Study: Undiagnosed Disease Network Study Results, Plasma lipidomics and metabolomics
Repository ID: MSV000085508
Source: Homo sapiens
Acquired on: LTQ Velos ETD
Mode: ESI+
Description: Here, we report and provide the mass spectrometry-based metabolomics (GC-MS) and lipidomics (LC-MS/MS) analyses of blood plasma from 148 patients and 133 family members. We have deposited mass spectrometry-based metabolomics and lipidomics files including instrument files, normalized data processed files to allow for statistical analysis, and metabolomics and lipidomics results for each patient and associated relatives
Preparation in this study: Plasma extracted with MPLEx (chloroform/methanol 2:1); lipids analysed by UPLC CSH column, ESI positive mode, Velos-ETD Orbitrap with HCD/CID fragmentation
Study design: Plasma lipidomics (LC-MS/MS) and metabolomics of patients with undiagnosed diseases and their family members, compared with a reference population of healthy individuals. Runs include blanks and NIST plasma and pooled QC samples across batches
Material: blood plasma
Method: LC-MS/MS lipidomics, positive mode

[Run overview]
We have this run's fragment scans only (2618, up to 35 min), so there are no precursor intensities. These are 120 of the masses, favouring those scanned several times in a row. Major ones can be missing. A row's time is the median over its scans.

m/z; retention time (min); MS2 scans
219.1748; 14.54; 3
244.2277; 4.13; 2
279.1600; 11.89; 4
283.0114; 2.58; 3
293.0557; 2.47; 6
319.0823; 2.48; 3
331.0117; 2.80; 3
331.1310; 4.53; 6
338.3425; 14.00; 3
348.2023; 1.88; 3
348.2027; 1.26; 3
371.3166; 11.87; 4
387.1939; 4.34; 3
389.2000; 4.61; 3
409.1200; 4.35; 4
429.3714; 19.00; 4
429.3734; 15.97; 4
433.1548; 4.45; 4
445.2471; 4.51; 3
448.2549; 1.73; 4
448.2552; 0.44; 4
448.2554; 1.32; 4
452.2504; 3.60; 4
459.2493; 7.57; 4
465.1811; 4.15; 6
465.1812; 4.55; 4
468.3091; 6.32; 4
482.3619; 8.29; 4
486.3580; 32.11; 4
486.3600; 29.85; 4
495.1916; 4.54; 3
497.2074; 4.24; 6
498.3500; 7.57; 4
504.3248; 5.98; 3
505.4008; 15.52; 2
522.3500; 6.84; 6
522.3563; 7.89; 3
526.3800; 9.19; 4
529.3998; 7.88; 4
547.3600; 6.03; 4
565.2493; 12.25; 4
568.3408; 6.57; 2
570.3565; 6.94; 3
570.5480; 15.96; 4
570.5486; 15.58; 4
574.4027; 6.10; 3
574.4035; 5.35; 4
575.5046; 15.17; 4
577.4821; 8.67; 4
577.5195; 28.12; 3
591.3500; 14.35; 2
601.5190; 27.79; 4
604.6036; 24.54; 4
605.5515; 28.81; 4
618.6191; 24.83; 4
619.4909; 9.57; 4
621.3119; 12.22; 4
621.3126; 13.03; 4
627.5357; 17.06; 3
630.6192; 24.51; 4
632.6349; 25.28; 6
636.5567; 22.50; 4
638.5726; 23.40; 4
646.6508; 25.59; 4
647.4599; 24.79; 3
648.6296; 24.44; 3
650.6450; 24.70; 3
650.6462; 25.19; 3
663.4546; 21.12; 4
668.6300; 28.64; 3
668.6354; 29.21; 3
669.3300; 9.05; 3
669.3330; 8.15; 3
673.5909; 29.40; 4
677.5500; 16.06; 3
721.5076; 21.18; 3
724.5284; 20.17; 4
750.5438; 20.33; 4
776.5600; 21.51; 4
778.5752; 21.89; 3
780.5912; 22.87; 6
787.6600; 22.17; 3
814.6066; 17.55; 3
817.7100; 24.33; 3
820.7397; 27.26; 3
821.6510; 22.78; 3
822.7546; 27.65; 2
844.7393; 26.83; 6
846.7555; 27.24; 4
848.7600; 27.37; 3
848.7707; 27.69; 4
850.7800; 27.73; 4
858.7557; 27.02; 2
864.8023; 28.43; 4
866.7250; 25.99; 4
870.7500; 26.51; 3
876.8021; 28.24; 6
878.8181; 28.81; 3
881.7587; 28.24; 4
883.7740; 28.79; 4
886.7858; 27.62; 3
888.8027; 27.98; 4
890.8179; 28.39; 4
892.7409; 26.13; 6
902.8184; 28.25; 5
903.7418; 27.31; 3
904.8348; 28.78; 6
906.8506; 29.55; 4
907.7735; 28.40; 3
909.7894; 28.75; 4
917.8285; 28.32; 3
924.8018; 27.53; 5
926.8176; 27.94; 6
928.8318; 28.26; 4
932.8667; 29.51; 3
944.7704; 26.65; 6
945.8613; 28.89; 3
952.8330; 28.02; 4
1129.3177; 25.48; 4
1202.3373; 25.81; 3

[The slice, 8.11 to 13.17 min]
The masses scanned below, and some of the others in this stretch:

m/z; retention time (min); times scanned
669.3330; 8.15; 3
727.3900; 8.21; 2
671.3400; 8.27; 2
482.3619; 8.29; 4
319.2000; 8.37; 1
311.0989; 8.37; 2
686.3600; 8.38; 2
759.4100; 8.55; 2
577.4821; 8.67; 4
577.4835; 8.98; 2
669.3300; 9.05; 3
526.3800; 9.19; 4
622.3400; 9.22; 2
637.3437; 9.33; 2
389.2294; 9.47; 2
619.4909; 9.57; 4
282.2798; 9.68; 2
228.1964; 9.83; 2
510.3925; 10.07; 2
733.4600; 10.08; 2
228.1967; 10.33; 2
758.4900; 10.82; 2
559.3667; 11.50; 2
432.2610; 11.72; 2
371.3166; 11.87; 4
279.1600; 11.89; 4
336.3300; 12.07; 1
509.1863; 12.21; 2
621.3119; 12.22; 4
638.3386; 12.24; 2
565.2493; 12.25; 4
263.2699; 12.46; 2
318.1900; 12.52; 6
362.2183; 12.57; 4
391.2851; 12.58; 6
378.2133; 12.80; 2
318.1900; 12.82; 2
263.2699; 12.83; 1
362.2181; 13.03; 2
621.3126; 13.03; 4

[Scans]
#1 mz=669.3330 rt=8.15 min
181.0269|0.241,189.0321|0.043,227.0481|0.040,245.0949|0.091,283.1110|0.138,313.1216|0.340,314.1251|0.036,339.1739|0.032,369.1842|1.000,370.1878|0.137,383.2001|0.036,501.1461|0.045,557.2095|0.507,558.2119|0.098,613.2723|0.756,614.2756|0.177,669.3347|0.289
The ion is best explained as C36H42FN8O4+.
Peak formulas, by exact mass: 501.1461 C24H18FN8O4+ | 557.2095 C28H26FN8O4+ | 613.2723 C32H34FN8O4+ loss of C4H8 | 669.3347 C36H42FN8O4+ precursor

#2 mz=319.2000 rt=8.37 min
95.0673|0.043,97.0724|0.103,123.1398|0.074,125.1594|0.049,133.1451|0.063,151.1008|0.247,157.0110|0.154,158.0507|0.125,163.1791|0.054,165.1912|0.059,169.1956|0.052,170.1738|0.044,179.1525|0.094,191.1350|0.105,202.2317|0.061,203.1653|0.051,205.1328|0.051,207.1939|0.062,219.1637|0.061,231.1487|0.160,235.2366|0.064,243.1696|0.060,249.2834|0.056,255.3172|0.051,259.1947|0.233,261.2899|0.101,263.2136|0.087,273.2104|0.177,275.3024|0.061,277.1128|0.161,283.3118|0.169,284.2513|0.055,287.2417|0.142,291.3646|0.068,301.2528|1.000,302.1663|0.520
Small ions: 169.1956 C12H25+, 133.1451 C5H17N4+. No formula scored well. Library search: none.

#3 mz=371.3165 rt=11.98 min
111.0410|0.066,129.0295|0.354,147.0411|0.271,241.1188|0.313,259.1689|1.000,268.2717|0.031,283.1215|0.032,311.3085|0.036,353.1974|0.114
Ion formula C22H43O4+; adduct and structure open. This scan alone may not settle the call. Some main peaks are unassigned, so the spectrum may be mixed.

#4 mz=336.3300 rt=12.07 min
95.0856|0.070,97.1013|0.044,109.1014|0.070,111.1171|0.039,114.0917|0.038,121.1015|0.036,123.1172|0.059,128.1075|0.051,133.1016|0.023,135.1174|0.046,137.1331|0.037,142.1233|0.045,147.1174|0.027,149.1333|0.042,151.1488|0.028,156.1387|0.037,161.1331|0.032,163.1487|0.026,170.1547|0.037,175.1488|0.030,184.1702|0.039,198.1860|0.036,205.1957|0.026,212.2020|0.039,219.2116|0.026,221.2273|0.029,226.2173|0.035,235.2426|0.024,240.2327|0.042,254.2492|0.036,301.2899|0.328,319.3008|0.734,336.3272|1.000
Small ions: 135.1174 C10H15+, 128.1075 C7H14NO+, 123.1172 C9H15+, 114.0917 C6H12NO+, 111.1171 C8H15+, 109.1014 C8H13+, 97.1013 C7H13+, 95.0856 C7H11+. No formula scored well. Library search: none.

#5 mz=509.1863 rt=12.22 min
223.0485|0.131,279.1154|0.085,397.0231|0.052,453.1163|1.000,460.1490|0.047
No formula scored well. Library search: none.

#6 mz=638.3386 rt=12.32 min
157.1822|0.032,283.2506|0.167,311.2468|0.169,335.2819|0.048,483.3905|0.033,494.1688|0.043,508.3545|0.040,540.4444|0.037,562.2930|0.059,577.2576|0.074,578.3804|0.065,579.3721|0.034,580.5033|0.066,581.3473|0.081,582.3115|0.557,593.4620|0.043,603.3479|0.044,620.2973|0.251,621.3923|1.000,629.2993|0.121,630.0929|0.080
Tentative composition C33H54NO7P2+. Another ion of the same compound would help confirm this.

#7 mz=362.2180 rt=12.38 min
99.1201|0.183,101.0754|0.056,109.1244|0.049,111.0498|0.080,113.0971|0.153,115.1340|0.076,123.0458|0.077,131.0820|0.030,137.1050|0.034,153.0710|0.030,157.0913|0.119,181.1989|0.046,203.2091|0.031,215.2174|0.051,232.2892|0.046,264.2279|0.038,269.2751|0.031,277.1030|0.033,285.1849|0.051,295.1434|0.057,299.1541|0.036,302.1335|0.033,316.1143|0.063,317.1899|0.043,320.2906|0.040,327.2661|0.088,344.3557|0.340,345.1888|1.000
Ion formula C17H32NO7+; adduct and structure open. This scan alone may not settle the call.

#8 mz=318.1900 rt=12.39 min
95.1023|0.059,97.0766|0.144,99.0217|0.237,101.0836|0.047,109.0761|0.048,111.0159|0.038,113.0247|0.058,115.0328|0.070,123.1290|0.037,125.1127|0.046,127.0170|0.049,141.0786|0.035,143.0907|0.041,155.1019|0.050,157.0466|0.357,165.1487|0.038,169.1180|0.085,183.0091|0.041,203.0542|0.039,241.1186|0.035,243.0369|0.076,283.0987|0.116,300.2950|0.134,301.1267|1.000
Ion formula C15H28NO6+; adduct and structure open. This scan alone may not settle the call. Some main peaks are unassigned, so the spectrum may be mixed.

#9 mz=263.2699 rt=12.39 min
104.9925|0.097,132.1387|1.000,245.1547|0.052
Tentative composition C14H35N2O2+. Estimated probability 0.74.
Peak formulas, by exact mass: 132.1387 C7H18NO+

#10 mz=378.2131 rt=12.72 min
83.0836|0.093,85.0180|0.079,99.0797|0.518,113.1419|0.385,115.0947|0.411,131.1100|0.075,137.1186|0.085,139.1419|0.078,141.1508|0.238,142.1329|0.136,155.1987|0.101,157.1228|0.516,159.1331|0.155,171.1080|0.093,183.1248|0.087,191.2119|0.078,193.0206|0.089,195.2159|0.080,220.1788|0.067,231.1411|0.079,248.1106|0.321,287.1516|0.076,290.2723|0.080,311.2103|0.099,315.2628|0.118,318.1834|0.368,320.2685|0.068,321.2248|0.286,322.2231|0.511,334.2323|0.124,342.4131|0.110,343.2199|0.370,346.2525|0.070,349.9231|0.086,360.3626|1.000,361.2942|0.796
Tentative composition C17H32NO8+. This scan alone may not settle the call.

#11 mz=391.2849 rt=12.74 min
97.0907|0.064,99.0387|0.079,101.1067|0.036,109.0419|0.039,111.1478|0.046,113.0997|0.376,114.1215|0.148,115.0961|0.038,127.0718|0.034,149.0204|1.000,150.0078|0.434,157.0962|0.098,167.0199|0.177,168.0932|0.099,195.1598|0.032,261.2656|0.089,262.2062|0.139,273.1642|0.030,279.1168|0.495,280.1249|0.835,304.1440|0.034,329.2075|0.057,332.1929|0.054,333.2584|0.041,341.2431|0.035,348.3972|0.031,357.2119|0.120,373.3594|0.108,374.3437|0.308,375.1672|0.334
Tentative composition C24H39O4+. Some main peaks are unassigned, so the spectrum may be mixed.

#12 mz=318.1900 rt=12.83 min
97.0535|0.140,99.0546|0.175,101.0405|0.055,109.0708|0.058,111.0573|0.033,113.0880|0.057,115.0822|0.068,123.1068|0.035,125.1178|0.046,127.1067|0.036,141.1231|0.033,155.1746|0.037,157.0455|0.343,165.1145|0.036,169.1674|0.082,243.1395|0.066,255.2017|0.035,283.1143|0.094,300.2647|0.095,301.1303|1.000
Ion formula C15H28NO6+; adduct and structure open. This scan alone may not settle the call. Some main peaks are unassigned, so the spectrum may be mixed.

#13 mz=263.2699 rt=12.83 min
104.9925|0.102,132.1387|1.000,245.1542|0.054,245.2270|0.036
Tentative composition C14H35N2O2+. Estimated probability 0.74.
Peak formulas, by exact mass: 132.1387 C7H18NO+

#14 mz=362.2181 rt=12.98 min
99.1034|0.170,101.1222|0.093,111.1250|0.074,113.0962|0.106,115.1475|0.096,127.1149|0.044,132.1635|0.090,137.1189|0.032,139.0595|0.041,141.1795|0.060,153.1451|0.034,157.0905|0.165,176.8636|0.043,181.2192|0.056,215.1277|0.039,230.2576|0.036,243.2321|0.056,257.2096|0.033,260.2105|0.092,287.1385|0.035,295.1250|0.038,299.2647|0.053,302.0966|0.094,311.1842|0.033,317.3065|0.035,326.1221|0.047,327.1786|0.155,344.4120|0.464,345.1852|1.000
Ion formula C17H32NO7+; adduct and structure open. This scan alone may not settle the call. Some main peaks are unassigned, so the spectrum may be mixed.

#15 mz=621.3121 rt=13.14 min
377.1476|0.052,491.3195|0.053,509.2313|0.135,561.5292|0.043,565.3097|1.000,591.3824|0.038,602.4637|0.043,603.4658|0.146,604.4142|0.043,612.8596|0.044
Ion formula C33H51O7P2+; adduct and structure open. This scan alone may not settle the call. Some main peaks are unassigned, so the spectrum may be mixed.

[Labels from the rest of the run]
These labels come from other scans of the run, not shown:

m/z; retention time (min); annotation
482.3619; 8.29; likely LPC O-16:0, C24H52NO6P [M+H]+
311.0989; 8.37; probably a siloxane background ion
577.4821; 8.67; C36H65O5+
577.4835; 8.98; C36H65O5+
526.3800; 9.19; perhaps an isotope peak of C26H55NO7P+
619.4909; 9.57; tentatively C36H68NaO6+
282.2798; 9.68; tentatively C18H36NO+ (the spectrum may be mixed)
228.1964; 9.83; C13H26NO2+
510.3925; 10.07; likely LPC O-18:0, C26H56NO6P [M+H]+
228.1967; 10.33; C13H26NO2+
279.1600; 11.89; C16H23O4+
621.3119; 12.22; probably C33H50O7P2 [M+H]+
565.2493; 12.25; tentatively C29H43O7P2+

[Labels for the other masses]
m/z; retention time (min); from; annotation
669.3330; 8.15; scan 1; C36H42FN8O4+
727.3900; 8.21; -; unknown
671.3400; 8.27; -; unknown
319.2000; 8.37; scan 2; unknown
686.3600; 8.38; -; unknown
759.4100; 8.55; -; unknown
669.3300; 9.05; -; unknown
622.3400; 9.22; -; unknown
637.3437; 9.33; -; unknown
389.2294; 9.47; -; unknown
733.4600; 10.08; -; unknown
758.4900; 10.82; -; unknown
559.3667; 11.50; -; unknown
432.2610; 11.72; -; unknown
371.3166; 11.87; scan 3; probably C22H43O4+ (the spectrum may be mixed)
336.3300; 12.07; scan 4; unknown
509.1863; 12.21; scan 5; unknown
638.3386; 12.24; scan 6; tentatively C33H54NO7P2+
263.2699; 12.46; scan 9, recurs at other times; tentatively C14H35N2O2+ (perhaps background, or a peak's tail)
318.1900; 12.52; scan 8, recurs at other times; probably C15H28NO6+ (the spectrum may be mixed) (perhaps background, or a peak's tail)
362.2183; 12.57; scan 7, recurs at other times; probably C17H32NO7+ (perhaps background, or a peak's tail)
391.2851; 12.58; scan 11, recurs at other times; tentatively C24H39O4+ (the spectrum may be mixed) (perhaps background, or a peak's tail)
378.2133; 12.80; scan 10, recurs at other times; tentatively C17H32NO8+ (perhaps background, or a peak's tail)
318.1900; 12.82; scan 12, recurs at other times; probably C15H28NO6+ (the spectrum may be mixed) (perhaps background, or a peak's tail)
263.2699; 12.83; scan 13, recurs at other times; tentatively C14H35N2O2+ (perhaps background, or a peak's tail)
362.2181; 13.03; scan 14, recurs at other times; probably C17H32NO7+ (the spectrum may be mixed) (perhaps background, or a peak's tail)
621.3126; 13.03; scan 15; probably C33H51O7P2+ (the spectrum may be mixed)